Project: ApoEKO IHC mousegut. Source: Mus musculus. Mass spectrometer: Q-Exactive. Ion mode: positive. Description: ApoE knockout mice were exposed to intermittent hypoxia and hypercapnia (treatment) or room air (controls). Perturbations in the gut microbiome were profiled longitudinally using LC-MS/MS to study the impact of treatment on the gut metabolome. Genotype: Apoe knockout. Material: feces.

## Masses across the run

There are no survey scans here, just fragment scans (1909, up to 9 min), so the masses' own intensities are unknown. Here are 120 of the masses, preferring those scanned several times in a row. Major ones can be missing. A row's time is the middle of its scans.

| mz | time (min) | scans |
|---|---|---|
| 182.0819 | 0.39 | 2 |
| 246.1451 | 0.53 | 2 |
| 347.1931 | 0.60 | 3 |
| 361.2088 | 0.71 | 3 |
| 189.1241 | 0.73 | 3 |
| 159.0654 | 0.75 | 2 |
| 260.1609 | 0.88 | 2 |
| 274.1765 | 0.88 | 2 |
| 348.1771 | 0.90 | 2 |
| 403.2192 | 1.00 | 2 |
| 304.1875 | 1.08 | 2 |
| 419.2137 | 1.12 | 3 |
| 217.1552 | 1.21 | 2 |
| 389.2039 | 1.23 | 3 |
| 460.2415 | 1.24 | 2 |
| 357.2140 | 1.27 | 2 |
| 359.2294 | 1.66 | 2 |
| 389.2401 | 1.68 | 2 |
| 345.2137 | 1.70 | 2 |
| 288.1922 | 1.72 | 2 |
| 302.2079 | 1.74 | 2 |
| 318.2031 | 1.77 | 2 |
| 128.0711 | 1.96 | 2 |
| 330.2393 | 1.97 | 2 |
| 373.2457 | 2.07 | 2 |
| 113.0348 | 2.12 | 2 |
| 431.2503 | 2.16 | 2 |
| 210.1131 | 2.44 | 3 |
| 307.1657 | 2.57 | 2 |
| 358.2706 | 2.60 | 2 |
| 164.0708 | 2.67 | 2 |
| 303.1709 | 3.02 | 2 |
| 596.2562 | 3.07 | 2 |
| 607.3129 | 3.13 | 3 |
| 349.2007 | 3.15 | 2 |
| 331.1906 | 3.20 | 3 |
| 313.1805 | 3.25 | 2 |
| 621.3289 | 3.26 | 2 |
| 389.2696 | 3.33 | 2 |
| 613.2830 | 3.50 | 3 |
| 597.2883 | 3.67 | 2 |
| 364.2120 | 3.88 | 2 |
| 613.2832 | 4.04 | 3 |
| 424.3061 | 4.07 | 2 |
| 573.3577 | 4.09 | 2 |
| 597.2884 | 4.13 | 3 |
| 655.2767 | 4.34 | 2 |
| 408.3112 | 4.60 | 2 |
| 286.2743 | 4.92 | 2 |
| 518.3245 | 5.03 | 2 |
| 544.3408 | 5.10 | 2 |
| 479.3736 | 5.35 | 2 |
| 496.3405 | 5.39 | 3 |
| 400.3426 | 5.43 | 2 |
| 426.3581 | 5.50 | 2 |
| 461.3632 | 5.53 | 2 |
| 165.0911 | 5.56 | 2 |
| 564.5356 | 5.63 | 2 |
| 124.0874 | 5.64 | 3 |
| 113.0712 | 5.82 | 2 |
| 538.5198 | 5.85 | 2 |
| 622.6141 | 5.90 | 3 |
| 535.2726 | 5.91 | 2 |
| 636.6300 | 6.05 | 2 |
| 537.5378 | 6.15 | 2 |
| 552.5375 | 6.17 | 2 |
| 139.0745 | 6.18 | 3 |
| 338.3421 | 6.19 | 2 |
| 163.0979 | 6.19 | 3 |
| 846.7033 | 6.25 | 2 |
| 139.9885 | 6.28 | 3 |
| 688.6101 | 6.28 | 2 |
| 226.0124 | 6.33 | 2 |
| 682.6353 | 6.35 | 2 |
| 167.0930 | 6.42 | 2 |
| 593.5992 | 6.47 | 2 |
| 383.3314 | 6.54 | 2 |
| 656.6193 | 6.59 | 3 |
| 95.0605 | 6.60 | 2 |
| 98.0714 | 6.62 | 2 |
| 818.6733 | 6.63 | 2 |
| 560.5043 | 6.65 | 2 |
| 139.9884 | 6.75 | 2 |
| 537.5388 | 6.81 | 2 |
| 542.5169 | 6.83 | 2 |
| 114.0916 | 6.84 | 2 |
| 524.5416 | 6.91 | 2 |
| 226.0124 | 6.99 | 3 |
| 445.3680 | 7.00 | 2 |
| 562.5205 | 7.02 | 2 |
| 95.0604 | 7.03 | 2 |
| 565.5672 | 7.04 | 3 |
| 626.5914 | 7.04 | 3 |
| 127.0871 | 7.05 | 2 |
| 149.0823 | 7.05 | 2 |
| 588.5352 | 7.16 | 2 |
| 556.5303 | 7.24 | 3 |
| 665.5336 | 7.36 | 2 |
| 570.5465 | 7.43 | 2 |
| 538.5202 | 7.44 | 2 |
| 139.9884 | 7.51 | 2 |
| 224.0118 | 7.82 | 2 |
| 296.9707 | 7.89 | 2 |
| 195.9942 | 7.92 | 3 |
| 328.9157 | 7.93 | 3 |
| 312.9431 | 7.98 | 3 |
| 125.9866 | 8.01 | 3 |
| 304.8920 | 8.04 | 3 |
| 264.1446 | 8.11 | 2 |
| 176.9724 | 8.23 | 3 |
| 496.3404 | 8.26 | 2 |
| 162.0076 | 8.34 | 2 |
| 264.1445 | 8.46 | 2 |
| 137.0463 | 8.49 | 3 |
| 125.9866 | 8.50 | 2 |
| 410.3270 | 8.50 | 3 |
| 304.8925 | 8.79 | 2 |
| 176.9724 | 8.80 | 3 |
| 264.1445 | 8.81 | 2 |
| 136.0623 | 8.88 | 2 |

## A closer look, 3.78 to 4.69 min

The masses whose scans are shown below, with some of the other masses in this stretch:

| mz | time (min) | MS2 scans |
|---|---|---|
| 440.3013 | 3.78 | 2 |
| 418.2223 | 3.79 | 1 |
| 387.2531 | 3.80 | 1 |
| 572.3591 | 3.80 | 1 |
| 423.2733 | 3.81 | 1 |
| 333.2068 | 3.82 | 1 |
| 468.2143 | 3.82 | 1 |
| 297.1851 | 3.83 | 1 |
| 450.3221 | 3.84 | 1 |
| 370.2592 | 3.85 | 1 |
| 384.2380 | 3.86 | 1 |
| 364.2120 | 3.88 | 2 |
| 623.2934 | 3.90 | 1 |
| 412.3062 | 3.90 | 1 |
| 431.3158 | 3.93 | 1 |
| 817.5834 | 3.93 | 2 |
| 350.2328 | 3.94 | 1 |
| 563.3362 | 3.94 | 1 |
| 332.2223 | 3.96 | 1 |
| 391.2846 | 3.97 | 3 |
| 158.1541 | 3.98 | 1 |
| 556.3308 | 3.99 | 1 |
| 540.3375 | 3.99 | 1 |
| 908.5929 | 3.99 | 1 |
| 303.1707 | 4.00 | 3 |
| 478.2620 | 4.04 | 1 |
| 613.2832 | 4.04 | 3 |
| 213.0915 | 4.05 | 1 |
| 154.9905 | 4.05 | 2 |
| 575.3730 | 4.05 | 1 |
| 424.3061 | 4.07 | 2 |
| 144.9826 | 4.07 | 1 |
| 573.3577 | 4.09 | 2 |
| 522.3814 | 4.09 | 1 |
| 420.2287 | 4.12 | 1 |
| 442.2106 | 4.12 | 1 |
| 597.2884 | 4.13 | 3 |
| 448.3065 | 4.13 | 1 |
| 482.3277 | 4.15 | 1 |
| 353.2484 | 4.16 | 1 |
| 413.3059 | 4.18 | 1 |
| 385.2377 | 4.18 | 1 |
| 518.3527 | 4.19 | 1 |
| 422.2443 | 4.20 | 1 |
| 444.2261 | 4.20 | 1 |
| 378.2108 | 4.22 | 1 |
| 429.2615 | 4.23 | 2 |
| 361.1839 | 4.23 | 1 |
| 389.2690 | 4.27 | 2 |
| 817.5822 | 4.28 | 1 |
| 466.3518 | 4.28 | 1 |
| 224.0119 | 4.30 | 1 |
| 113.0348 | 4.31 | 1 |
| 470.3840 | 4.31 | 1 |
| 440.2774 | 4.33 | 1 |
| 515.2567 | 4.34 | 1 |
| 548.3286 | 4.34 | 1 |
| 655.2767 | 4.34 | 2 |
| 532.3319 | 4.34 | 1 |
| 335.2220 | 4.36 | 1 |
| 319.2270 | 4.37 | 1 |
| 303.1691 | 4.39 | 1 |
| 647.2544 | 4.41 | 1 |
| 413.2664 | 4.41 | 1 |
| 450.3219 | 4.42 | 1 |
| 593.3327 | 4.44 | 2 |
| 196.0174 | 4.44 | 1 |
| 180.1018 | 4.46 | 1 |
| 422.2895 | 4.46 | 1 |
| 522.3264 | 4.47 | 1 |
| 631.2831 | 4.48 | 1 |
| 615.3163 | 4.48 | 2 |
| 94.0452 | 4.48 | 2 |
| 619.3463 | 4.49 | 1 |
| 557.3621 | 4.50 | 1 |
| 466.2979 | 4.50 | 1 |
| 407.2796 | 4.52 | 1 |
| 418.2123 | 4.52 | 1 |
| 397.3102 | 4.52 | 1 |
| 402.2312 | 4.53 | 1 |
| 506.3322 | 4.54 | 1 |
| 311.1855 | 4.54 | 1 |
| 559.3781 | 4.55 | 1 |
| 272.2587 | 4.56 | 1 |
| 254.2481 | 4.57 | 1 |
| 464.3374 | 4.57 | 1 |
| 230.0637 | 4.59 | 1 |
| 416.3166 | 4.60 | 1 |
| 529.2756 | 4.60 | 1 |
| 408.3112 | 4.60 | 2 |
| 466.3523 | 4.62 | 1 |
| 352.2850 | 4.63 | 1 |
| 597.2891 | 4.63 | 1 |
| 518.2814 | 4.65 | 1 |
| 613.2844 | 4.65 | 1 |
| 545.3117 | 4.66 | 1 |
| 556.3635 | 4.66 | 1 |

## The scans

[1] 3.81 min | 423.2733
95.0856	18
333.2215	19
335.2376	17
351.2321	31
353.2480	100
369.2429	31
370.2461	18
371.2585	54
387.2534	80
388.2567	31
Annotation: Ion formula probably C24H39O6+.

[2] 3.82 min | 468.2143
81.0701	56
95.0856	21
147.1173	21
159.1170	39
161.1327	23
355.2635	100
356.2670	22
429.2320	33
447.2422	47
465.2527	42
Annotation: C25H30N3O6+; most likely C25H29N3O6 as [M+H]+. No structure assigned. A better scan would help confirm this. (p = 0.87).
Peak assignments: 81.0701: C6H9+; 95.0856: C7H11+; 147.1173: C11H15+; 159.1170: C12H15+; 161.1327: C12H17+

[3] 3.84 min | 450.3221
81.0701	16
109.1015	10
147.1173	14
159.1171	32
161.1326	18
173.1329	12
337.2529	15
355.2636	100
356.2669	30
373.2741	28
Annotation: C26H44NO5+; most likely C26H40O5 as [M+NH4]+. No structure assigned. (p = 0.84). Class: Steroids and steroid derivatives.
Structure candidates for C26H40O5 [M+NH4]+, most likely first: CC(=O)OC1CCC2(C)C(CC(=O)C3C2CCC2(C)C(C(C)CCC(=O)O)CCC32)C1 0.10; CC(=O)OC1CCC2(C)C(C1)C(=O)CC1C2CCC2(C)C(C(C)CCC(=O)O)CCC12 (in silico) 0.04; other 0.86
Peak assignments: 81.0701: C6H9+; 109.1015: C8H13+; 147.1173: C11H15+; 159.1171: C12H15+; 161.1326: C12H17+; 173.1329: C13H17+; 337.2529: C24H33O+; 355.2636: C24H35O2+; 373.2741: C24H37O3+ (C2H7NO2 lost)

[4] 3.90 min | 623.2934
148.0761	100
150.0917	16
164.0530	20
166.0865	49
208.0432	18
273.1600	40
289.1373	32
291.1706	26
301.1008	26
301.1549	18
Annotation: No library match. No formula scored well. Low-mass fragments fit 150.0917 C9H12NO+.

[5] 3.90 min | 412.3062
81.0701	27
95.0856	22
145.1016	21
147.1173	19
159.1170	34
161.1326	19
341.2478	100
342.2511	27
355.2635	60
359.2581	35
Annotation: C23H42NO5+; most likely C23H38O5 as [M+NH4]+. No structure assigned. (p = 0.93).
Structure candidates for C23H38O5 [M+NH4]+, most likely first: Noravicholic acid, CC(CC(=O)O)C1C(O)CC2C3C(O)CC4CC(O)CCC4(C)C3CCC21C 0.16; Norcholic acid, CC(CC(=O)O)C1CCC2C3C(O)CC4CC(O)CCC4(C)C3CC(O)C12C 0.07; CC(CCC(=O)O)C1CCC2C1C(O)CC1C2C(O)CC2CC(O)CCC21C 0.05; CC12CCC(O)CC1CC(O)C1C2CC(O)C2(C)C(CCCC(=O)O)CCC12 0.03; other 0.69
Peak assignments: 81.0701: C6H9+; 95.0856: C7H11+; 145.1016: C11H13+; 147.1173: C11H15+; 159.1170: C12H15+; 161.1326: C12H17+; 341.2478: C23H33O2+; 359.2581: C23H35O3+ (2 H2O + NH3 lost)

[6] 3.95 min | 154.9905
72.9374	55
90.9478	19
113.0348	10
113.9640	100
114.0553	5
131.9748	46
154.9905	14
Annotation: Likely inorganic or metal-containing ion. (p = 0.80)

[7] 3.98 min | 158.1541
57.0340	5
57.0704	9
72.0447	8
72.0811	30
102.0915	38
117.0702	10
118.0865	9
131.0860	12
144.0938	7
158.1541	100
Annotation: C9H20NO+; most likely C9H19NO as [M+H]+. No structure assigned. (p = 0.76).
Peak assignments: 57.0340: C3H5O+; 57.0704: C4H9+; 72.0447: C3H6NO+ (C6H14 lost); 72.0811: C4H10N+ (C5H10O lost); 102.0915: C5H12NO+ (C4H8 lost); 158.1541: C9H20NO+ precursor

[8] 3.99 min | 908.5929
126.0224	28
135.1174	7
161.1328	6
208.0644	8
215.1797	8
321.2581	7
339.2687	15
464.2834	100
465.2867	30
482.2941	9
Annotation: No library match. No formula scored well. Low-mass fragments fit 161.1328 C12H17+, 135.1174 C10H15+.

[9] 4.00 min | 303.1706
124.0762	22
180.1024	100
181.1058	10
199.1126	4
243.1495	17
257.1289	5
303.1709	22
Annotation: C17H23N2O3+; most likely C17H22N2O3 as [M+H]+. No structure assigned. (p = 0.89). Class: Tetrapyrroles and derivatives.
Structure candidates for C17H22N2O3 [M+H]+, most likely first: CCC1=C(C)C(=O)NC1=Cc1[nH]c(C)c(CCC(=O)O)c1C 0.17; CCC1=C(C)C(=O)NC1=Cc1[nH]c(C)c(CC(=O)OC)c1C 0.04; C=CC1=C(C)C(Cc2[nH]cc(CCC(=O)OC)c2C)NC1=O 0.04; other 0.75
Peak assignments: 124.0762: C7H10NO+; 180.1024: C10H14NO2+; 199.1126: C14H15O+; 243.1495: C15H19N2O+ (C2H4O2 lost); 257.1289: C15H17N2O2+ (C2H6O lost); 303.1709: C17H23N2O3+ precursor

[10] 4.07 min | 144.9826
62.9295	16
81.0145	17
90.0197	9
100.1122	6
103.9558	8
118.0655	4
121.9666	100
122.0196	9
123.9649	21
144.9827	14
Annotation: Likely inorganic or metal-containing ion. A better scan would help confirm this. (p = 0.78)

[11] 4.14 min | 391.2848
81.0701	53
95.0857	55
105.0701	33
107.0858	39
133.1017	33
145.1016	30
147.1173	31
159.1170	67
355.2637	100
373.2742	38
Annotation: C24H39O4+; most likely C24H38O4 as [M+H]+. No structure assigned. (p = 0.81).
Structure candidates for C24H38O4 [M+H]+, most likely first: CC(CCC(=O)O)C1CCC2C3CC(=O)C4CC(O)CCC4(C)C3CCC12C 0.09; 3beta,7beta-Dihydroxychol-5-en-24-oic Acid, CC(CCC(=O)O)C1CCC2C3C(O)C=C4CC(O)CCC4(C)C3CCC12C 0.05; other 0.86
Peak assignments: 81.0701: C6H9+; 95.0857: C7H11+; 105.0701: C8H9+; 107.0858: C8H11+; 133.1017: C10H13+; 145.1016: C11H13+; 147.1173: C11H15+; 159.1170: C12H15+; 355.2637: C24H35O2+ (2 H2O lost); 373.2742: C24H37O3+ (H2O lost)

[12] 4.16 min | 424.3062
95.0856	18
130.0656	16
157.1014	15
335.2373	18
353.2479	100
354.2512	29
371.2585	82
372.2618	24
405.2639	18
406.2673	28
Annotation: C24H42NO5+; most likely C24H38O5 as [M+NH4]+. No structure assigned. (p = 0.96). Class: Steroids and steroid derivatives.
Structure candidates for C24H38O5 [M+NH4]+, most likely first: 3beta,7alpha,12alpha-Trihydroxychol-5-en-24-oic Acid, CC(CCC(=O)O)C1CCC2C3C(O)C=C4CC(O)CCC4(C)C3CC(O)C12C 0.41; other 0.59
Peak assignments: 95.0856: C7H11+; 157.1014: C12H13+; 335.2373: C24H31O+; 353.2479: C24H33O2+; 371.2585: C24H35O3+ (2 H2O + NH3 lost)

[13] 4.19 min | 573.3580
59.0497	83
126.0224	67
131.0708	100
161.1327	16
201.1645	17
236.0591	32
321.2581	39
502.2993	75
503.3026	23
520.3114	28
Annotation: C29H53N2O7S+; most likely C29H49NO7S as [M+NH4]+. No structure assigned. (p = 0.94).
Structure candidates for C29H49NO7S [M+NH4]+, most likely first: CC(C(=O)CCC(C)C1CCC2C3C(O)CC4CC(O)CCC4(C)C3CCC12C)C(=O)NCCS(=O)(=O)O (in silico) 0.15; other 0.85
Peak assignments: 59.0497: C3H7O+; 126.0224: C2H8NO3S+; 131.0708: C6H11O3+; 161.1327: C12H17+; 201.1645: C15H21+; 236.0591: C8H14NO5S+; 321.2581: C16H37N2O2S+; 502.2993: C29H44NO4S+; 520.3114: C29H46NO5S+ (2 H2O + NH3 lost)

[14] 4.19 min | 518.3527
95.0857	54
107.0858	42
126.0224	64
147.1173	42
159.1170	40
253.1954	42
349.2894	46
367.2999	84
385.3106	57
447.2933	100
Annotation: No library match. Tentative formulas, best first: C27H52NO6S+, score 0.13. Low-mass fragments fit 159.1170 C12H15+, 147.1173 C11H15+, 107.0858 C8H11+, 95.0857 C7H11+.

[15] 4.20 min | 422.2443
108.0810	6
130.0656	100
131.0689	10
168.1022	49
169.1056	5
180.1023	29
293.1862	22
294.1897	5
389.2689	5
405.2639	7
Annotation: C25H32N3O3+; most likely C25H31N3O3 as [M+H]+. No structure assigned. (p = 0.90).
Peak assignments: 108.0810: C7H10N+; 130.0656: C9H8N+; 168.1022: C9H14NO2+; 180.1023: C10H14NO2+; 293.1862: C16H25N2O3+

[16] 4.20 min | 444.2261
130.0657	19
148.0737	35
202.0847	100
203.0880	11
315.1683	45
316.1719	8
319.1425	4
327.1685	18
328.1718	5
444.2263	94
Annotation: Appears at about the same time as scan 15, and the two masses fit one molecule, C25H31N3O3, as [M+H]+ there and [M+Na]+ here. So this ion is probably C25H31N3NaO3+.
Peak assignments: 130.0657: C9H8N+; 148.0737: C7H11NNaO+; 202.0847: C10H13NNaO2+; 315.1683: C16H24N2NaO3+; 319.1425: C18H20N2NaO2+; 327.1685: C17H24N2NaO3+; 444.2263: C25H31N3NaO3+ precursor

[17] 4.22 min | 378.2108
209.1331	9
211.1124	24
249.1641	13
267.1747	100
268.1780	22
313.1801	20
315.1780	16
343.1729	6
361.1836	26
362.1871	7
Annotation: C21H32NO3S+; most likely C21H28O3S as [M+NH4]+. No structure assigned. (p = 0.70).
Peak assignments: 209.1331: C16H17+; 211.1124: C15H15O+; 249.1641: C19H21+; 267.1747: C19H23O+; 313.1801: C20H25O3+; 315.1780: C20H27OS+ (CH5NO2 lost); 343.1729: C21H27O2S+ (H2O + NH3 lost); 361.1836: C21H29O3S+ (NH3 lost)

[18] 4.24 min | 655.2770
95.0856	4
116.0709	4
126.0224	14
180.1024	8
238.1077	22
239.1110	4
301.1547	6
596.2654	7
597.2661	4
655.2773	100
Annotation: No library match. No formula scored well. Low-mass fragments fit 116.0709 C5H10NO2+, 95.0856 C7H11+.

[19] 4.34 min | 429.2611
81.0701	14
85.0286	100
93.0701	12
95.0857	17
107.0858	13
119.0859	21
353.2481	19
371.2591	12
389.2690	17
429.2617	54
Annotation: C24H38NaO5+; most likely C24H38O5 as [M+Na]+. No structure assigned. (p = 0.87).
Peak assignments: 81.0701: C6H9+; 85.0286: C4H5O2+; 93.0701: C7H9+; 95.0857: C7H11+; 107.0858: C8H11+; 119.0859: C9H11+; 353.2481: C24H33O2+; 371.2591: C24H35O3+; 389.2690: C24H37O4+ (HNaO lost); 429.2617: C24H38NaO5+ precursor

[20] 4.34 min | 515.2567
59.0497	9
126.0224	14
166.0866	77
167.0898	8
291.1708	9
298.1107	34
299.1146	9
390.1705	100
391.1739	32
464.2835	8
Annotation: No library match. No formula scored well. Low-mass fragments fit 59.0497 C3H7O+.

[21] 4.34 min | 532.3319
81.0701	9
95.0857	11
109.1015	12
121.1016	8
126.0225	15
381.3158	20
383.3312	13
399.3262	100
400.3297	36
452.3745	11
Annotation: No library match. No formula scored well. Losses from the precursor: SO3 to 452.3745. Low-mass fragments fit 121.1016 C9H13+, 109.1015 C8H13+, 95.0857 C7H11+, 81.0701 C6H9+.

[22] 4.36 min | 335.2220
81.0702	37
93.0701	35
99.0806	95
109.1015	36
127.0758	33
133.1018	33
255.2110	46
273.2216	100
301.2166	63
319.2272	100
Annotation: C20H31O4+; most likely C20H30O4 as [M+H]+. No structure assigned. A better scan would help confirm this. (p = 0.86).
Structure candidates for C20H30O4 [M+H]+, most likely first: C=CC1(C)CC(O)C2(CCC3C(C)(C(=O)O)CCCC3(C)C2=O)C1 0.12; CC1(C(=O)O)CCCC2(C)C3CCC4CC3(CCC12)CC4C(=O)O 0.05; CC(C)C1=CC23CCC4C(C)(C(=O)O)CCCC4(C)C2CC1OO3 0.04; CC1C(=O)C23CCC4C(C)(C(=O)O)CCCC4(C)C2(O)CCC1C3 0.03; Agathic acid, C=C1CCC2C(C)(C(=O)O)CCCC2(C)C1CCC(C)=CC(=O)O 0.03; other 0.73
Peak assignments: 81.0702: C6H9+; 93.0701: C7H9+; 99.0806: C6H11O+; 109.1015: C8H13+; 127.0758: C7H11O2+; 133.1018: C10H13+; 255.2110: C19H27+ (CH4O4 lost); 273.2216: C19H29O+ (CH2O3 lost)

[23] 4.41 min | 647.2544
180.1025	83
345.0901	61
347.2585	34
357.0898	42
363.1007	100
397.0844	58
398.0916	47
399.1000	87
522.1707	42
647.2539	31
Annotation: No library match. No formula scored well.

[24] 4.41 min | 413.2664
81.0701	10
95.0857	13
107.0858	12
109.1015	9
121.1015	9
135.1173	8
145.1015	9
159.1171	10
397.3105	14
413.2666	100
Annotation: Ion formula C24H38NaO4+; adduct and structure open. (p = 0.97).
Peak assignments: 81.0701: C6H9+; 95.0857: C7H11+; 107.0858: C8H11+; 109.1015: C8H13+; 121.1015: C9H13+; 135.1173: C10H15+; 145.1015: C11H13+; 159.1171: C12H15+; 413.2666: C24H38NaO4+ precursor

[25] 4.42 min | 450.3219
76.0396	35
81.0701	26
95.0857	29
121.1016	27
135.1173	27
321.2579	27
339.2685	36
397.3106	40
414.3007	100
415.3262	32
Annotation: glycodeoxycholic acid, CC(CCC(=O)NCC(=O)O)C1CCC2C3CCC4CC(O)CCC4(C)C3CC(O)C12C or a close isomer (C26H43NO5, [M+H]+). (p = 1.00).
Structure candidates for C26H43NO5 [M+H]+, most likely first: glycodeoxycholic acid, CC(CCC(=O)NCC(=O)O)C1CCC2C3CCC4CC(O)CCC4(C)C3CC(O)C12C 0.46; Glycoursodeoxycholic acid, CC(CCC(=O)NCC(=O)O)C1CCC2C3C(O)CC4CC(O)CCC4(C)C3CCC12C 0.08; other 0.46
Peak assignments: 76.0396: C2H6NO2+; 81.0701: C6H9+; 95.0857: C7H11+; 121.1016: C9H13+; 135.1173: C10H15+; 321.2579: C24H33+; 339.2685: C24H35O+; 414.3007: C26H40NO3+ (2 H2O lost)

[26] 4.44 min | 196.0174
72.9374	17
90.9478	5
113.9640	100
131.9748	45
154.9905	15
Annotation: Likely inorganic or metal-containing ion. (p = 0.80)

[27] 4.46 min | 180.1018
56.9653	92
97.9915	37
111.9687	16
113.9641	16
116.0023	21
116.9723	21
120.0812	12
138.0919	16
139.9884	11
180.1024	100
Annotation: Ion formula probably C10H14NO2+. May be an in-source fragment. Some main peaks are unassigned, so the spectrum may be mixed.

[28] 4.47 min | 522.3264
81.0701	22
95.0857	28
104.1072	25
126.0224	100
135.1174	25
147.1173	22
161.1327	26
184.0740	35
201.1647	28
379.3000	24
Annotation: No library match. Tentative formulas, best first: C29H48NO5S+, score 0.69. If C29H48NO5S+: assigned ions: 379.3000 C27H39O+, 201.1647 C15H21+, 161.1327 C12H17+, 147.1173 C11H15+, 135.1174 C10H15+, 126.0224 C2H8NO3S+, 104.1072 C5H14NO+, 95.0857 C7H11+, 81.0701 C6H9+.

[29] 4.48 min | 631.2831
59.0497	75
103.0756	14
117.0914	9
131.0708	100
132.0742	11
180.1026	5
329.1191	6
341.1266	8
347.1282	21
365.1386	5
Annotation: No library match. No formula scored well. Low-mass fragments fit 131.0708 C6H11O3+, 117.0914 C6H13O2+, 103.0756 C5H11O2+, 59.0497 C3H7O+.

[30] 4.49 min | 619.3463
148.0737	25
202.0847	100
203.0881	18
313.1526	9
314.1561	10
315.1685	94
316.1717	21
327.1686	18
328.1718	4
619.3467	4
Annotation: Likely Stercobilinogen, CCC1C(=O)NC(Cc2[nH]c(Cc3[nH]c(CC4NC(=O)C(C)C4CC)c(C)c3CCC(=O)O)c(CCC(=O)O)c2C)C1C (C33H48N4O6, [M+Na]+). (p = 0.76).
Structure candidates for C33H48N4O6 [M+Na]+, most likely first: Stercobilinogen, CCC1C(=O)NC(Cc2[nH]c(Cc3[nH]c(CC4NC(=O)C(C)C4CC)c(C)c3CCC(=O)O)c(CCC(=O)O)c2C)C1C 0.76; other 0.24
Peak assignments: 148.0737: C7H11NNaO+; 202.0847: C10H13NNaO2+; 315.1685: C16H24N2NaO3+; 327.1686: C17H24N2NaO3+; 619.3467: C33H48N4NaO6+ precursor

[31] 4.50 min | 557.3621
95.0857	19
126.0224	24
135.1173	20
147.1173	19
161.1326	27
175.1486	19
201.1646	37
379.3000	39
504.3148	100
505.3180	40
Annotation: C29H53N2O6S+; most likely C29H49NO6S as [M+NH4]+. No structure assigned. (p = 0.81).
Peak assignments: 95.0857: C7H11+; 126.0224: C2H8NO3S+; 135.1173: C10H15+; 147.1173: C11H15+; 161.1326: C12H17+; 175.1486: C13H19+; 201.1646: C15H21+; 504.3148: C29H46NO4S+ (2 H2O + NH3 lost)

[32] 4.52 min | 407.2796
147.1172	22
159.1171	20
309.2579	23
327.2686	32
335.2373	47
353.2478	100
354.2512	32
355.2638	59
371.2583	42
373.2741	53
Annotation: C24H39O5+; most likely C24H38O5 as [M+H]+. No structure assigned. (p = 0.88). Class: Steroids and steroid derivatives.
Structure candidates for C24H38O5 [M+H]+, most likely first: 3-Dehydrocholic acid, CC(CCC(=O)O)C1CCC2C3C(O)CC4CC(=O)CCC4(C)C3CC(O)C12C 0.18; 6alpha,7alpha-Dihydroxy-3-oxo-5beta-cholan-24-oic Acid, CC(CCC(=O)O)C1CCC2C3C(O)C(O)C4CC(=O)CCC4(C)C3CCC12C 0.08; CC(CCC(=O)O)C1CCC2C3C(O)CC4CC(O)CCC4(C)C3C(=O)CC12C 0.04; CC(CCC(=O)O)C1CC(=O)C2C3CCC4CC(O)CCC4(C)C3CC(O)C12C 0.03; other 0.67
Peak assignments: 147.1172: C11H15+; 159.1171: C12H15+; 309.2579: C23H33+; 327.2686: C23H35O+ (CH4O4 lost); 335.2373: C24H31O+; 353.2478: C24H33O2+ (3 H2O lost); 371.2583: C24H35O3+ (2 H2O lost)

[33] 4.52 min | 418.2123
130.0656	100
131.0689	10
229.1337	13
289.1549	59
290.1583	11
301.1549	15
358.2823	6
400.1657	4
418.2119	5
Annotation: C25H28N3O3+; most likely C25H27N3O3 as [M+H]+. No structure assigned. (p = 0.87).
Peak assignments: 130.0656: C9H8N+; 229.1337: C14H17N2O+; 289.1549: C16H21N2O3+; 301.1549: C17H21N2O3+; 418.2119: C25H28N3O3+ precursor

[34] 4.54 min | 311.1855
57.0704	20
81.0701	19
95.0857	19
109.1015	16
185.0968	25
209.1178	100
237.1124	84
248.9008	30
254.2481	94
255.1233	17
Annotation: Ion formula probably C17H27O5+. (p = 0.76).
Peak assignments: 57.0704: C4H9+; 81.0701: C6H9+; 95.0857: C7H11+; 109.1015: C8H13+; 209.1178: C12H17O3+; 237.1124: C13H17O4+ (C4H10O lost); 255.1233: C13H19O5+ (C4H8 lost)

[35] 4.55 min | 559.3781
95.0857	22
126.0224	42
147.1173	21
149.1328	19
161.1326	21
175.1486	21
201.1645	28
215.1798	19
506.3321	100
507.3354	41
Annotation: C29H55N2O6S+; most likely C29H51NO6S as [M+NH4]+. No structure assigned. (p = 0.90). Class: Steroids and steroid derivatives.
Structure candidates for C29H51NO6S [M+NH4]+, most likely first: 3alpha,7alpha-dihydroxy-5beta-cholestan-26-oyl taurine, CC(CCCC(C)C1CCC2C3C(O)CC4CC(O)CCC4(C)C3CCC12C)C(=O)NCCS(=O)(=O)O 0.20; other 0.80
Peak assignments: 95.0857: C7H11+; 126.0224: C2H8NO3S+; 147.1173: C11H15+; 149.1328: C11H17+; 161.1326: C12H17+; 175.1486: C13H19+; 201.1645: C15H21+; 215.1798: C16H23+; 506.3321: C29H48NO4S+ (2 H2O + NH3 lost)

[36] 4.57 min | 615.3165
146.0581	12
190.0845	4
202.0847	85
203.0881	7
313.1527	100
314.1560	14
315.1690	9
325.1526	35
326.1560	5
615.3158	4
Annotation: Likely Urobilinogen, CCC1=C(C)C(Cc2[nH]c(Cc3[nH]c(CC4NC(=O)C(C)=C4CC)c(C)c3CCC(=O)O)c(CCC(=O)O)c2C)NC1=O (C33H44N4O6, [M+Na]+). (p = 0.73).
Structure candidates for C33H44N4O6 [M+Na]+, most likely first: Urobilinogen, CCC1=C(C)C(Cc2[nH]c(Cc3[nH]c(CC4NC(=O)C(C)=C4CC)c(C)c3CCC(=O)O)c(CCC(=O)O)c2C)NC1=O 0.73; CCC1=C(C)C(Cc2[nH]c(Cc3[nH]c(CC4NC(=O)C(CC)=C4C)c(C)c3CCC(=O)O)c(CCC(=O)O)c2C)NC1=O 0.08; other 0.19
Peak assignments: 146.0581: C7H9NNaO+; 190.0845: C9H13NNaO2+; 202.0847: C10H13NNaO2+; 315.1690: C16H24N2NaO3+; 615.3158: C33H44N4NaO6+ precursor

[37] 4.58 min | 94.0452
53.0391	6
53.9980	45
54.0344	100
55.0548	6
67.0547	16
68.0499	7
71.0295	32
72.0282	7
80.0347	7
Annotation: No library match. No formula scored well.

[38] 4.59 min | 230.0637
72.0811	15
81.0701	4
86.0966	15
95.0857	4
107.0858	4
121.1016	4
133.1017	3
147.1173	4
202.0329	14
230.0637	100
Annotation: Ion formula C13H12NOS+; adduct and structure open. A better scan would help confirm this.

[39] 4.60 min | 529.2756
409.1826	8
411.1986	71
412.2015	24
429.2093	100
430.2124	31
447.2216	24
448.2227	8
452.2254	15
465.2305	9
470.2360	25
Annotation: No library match. No formula scored well.

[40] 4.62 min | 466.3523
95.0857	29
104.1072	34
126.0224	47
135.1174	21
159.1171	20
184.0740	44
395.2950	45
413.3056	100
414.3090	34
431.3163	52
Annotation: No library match. No formula scored well. Losses from the precursor: H2O + NH3 to 431.3163. Low-mass fragments fit 159.1171 C12H15+, 135.1174 C10H15+, 104.1072 C5H14NO+, 95.0857 C7H11+. Possible markers: 104.1072 (choline).

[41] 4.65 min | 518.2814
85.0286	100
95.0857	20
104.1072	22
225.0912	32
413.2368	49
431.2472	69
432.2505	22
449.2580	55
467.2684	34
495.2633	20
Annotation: Ion formula probably C22H40N5O9+. The call may need more than this one scan. (p = 0.52).
Peak assignments: 85.0286: C4H5O2+; 95.0857: C7H11+; 104.1072: C5H14NO+; 225.0912: C15H13O2+

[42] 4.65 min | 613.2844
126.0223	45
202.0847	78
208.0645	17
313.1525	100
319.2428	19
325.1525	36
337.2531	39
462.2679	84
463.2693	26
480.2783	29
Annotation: [M+NH4]+ of C26H45NO10S2; a weak lead is 3-Sulfocholyltaurine, CC(CCC(=O)NCCS(=O)(=O)O)C1CCC2C3C(O)CC4CC(OS(=O)(=O)O)CCC4(C)C3CC(O)C12C or something close to it. (p = 0.51).
Structure candidates for C26H45NO10S2 [M+NH4]+, most likely first: 3-Sulfocholyltaurine, CC(CCC(=O)NCCS(=O)(=O)O)C1CCC2C3C(O)CC4CC(OS(=O)(=O)O)CCC4(C)C3CC(O)C12C 0.16; CC(CCC(=O)NCCS(=O)(=O)O)C1CCC2C3C(OS(=O)(=O)O)CC4CC(O)CCC4(C)C3CC(O)C12C 0.04; other 0.80
Peak assignments: 126.0223: C2H8NO3S+; 208.0645: C7H14NO4S+

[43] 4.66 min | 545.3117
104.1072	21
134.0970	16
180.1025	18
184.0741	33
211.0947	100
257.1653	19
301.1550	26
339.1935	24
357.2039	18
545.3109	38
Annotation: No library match. No formula scored well. Low-mass fragments fit 134.0970 C9H12N+, 104.1072 C5H14NO+. Possible markers: 104.1072 (choline).

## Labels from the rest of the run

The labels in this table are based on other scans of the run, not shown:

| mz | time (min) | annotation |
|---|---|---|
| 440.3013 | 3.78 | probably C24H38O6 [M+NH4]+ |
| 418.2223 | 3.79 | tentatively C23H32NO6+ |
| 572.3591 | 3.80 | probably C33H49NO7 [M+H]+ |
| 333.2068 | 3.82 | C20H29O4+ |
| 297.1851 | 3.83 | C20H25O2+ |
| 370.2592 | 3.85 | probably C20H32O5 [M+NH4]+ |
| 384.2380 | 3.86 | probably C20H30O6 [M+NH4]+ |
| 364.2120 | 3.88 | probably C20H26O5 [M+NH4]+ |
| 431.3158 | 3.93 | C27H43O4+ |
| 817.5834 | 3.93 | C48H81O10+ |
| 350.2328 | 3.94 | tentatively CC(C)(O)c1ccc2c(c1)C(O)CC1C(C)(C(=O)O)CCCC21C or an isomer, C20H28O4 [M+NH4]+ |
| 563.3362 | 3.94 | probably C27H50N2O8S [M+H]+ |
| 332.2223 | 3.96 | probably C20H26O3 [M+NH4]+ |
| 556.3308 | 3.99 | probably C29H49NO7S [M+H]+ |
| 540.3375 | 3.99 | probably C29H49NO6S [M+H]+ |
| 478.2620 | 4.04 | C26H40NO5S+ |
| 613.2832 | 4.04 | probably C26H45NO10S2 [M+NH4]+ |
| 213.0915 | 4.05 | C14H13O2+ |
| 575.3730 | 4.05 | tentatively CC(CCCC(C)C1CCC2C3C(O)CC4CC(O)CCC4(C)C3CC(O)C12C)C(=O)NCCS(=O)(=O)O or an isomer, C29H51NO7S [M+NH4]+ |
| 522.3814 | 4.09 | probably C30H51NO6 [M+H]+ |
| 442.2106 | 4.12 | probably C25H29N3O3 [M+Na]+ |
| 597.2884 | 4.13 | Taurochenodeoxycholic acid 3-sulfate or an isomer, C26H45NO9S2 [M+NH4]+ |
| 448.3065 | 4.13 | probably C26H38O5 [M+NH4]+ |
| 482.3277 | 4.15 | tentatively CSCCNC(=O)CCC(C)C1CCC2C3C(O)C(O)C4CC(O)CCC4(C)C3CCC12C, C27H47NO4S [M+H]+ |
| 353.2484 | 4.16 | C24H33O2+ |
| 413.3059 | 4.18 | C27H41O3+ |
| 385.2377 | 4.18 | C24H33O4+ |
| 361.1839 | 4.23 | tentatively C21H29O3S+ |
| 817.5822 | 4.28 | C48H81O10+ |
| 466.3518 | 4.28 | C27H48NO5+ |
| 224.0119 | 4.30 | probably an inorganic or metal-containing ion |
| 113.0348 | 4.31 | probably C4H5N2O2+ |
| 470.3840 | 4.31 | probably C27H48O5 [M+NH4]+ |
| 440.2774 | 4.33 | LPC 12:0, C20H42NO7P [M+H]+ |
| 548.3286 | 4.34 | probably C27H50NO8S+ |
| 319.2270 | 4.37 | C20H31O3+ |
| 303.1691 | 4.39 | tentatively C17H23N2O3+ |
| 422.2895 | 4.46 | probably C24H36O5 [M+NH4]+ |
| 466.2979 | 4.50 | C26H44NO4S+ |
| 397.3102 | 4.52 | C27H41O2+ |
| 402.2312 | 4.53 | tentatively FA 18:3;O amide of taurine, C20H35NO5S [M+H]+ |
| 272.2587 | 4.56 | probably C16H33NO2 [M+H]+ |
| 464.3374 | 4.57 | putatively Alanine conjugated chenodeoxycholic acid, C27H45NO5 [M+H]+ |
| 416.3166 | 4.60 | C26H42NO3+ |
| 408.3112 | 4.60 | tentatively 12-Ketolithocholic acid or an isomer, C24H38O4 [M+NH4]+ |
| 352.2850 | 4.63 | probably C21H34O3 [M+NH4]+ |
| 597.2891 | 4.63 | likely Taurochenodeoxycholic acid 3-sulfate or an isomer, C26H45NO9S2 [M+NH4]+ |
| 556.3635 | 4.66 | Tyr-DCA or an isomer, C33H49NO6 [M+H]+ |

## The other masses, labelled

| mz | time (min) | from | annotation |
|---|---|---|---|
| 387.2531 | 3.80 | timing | probably [M+H-2H2O]+ of the molecule that gives 440.3013 (C24H38O6) |
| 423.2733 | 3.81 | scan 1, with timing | probably [M+H]+ of the molecule that gives 440.3013 (C24H38O6) |
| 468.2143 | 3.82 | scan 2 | probably C25H29N3O6 [M+H]+ |
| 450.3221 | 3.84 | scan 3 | probably C26H40O5 [M+NH4]+ |
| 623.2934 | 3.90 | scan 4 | unknown |
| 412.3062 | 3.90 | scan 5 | probably C23H38O5 [M+NH4]+ |
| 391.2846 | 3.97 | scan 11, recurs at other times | probably C24H38O4 [M+H]+ (perhaps background, or a peak's tail) |
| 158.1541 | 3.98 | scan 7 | probably C9H19NO [M+H]+ |
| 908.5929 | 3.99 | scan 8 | unknown |
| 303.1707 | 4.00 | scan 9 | probably C17H22N2O3 [M+H]+ |
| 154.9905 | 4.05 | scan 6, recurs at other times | probably an inorganic or metal-containing ion (perhaps background, or a peak's tail) |
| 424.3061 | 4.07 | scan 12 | probably C24H38O5 [M+NH4]+ |
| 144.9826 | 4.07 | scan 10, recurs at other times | probably an inorganic or metal-containing ion (perhaps background, or a peak's tail) |
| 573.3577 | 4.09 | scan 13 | probably C29H49NO7S [M+NH4]+ |
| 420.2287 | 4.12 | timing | probably [M+H]+ of the molecule that gives 442.2106 (C25H29N3O3) |
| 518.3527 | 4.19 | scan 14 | unknown |
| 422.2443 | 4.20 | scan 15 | probably C25H31N3O3 [M+H]+ |
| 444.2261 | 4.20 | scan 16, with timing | probably [M+Na]+ of the molecule that gives 422.2443 (C25H31N3O3) |
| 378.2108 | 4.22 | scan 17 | probably C21H28O3S [M+NH4]+ |
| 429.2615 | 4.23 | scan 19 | probably C24H38O5 [M+Na]+ |
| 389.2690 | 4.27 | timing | probably [M+H-H2O]+ of the molecule that gives 429.2615 (C24H38O5) |
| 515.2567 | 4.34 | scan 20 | unknown |
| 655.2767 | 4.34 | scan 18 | unknown |
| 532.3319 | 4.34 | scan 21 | unknown |
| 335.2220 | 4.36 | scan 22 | probably C20H30O4 [M+H]+ |
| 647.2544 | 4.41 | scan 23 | unknown |
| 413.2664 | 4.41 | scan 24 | C24H38NaO4+ |
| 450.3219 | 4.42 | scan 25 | glycodeoxycholic acid or an isomer, C26H43NO5 [M+H]+ |
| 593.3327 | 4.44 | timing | probably [M+H]+ of the molecule that gives 615.3163 (likely Urobilinogen) |
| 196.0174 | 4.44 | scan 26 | probably an inorganic or metal-containing ion |
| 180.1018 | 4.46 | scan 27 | tentatively C10H14NO2+ (the spectrum may be mixed) |
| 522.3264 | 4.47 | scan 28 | unknown |
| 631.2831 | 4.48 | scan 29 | unknown |
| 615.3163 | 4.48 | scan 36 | likely Urobilinogen, C33H44N4O6 [M+Na]+ |
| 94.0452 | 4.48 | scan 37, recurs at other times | unknown (perhaps background, or a peak's tail) |
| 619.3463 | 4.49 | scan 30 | likely Stercobilinogen, C33H48N4O6 [M+Na]+ |
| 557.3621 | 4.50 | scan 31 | probably C29H49NO6S [M+NH4]+ |
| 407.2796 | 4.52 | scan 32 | probably C24H38O5 [M+H]+ |
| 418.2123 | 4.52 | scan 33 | probably C25H27N3O3 [M+H]+ |
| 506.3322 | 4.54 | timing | probably [M+H-2H2O]+ of the molecule that gives 559.3781 (C29H51NO6S) |
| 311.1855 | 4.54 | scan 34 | tentatively C17H27O5+ |
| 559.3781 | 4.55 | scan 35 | probably C29H51NO6S [M+NH4]+ |
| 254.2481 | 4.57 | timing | probably [M+H-H2O]+ of the molecule that gives 272.2587 (C16H33NO2) |
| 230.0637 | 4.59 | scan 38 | probably C13H12NOS+ |
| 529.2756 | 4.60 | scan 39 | unknown |
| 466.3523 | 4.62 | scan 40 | unknown |
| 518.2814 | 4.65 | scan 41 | tentatively C22H40N5O9+ |
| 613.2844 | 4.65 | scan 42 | tentatively 3-Sulfocholyltaurine or an isomer, C26H45NO10S2 [M+NH4]+ |
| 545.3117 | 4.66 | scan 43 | unknown |

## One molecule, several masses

- At 3.78 min, 3 masses probably come from one molecule, C24H38O6: 440.3013 [M+NH4]+, 423.2733 [M+H]+ and 387.2531 [M+H-2H2O]+.
- At 4.12 min, 2 masses probably come from one molecule, C25H29N3O3: 442.2106 [M+Na]+ and 420.2287 [M+H]+.
- At 4.20 min, 2 masses probably come from one molecule, C25H31N3O3: 422.2443 [M+H]+ and 444.2261 [M+Na]+.
- At 4.23 min, 2 masses probably come from one molecule, C24H38O5: 429.2615 [M+Na]+ and 389.2690 [M+H-H2O]+.
- At 4.48 min, 2 masses probably come from one molecule, likely Urobilinogen (C33H44N4O6): 615.3163 [M+Na]+ and 593.3327 [M+H]+.
- At 4.55 min, 2 masses probably come from one molecule, C29H51NO6S: 559.3781 [M+NH4]+ and 506.3322 [M+H-2H2O]+.
- At 4.56 min, 2 masses probably come from one molecule, C16H33NO2: 272.2587 [M+H]+ and 254.2481 [M+H-H2O]+.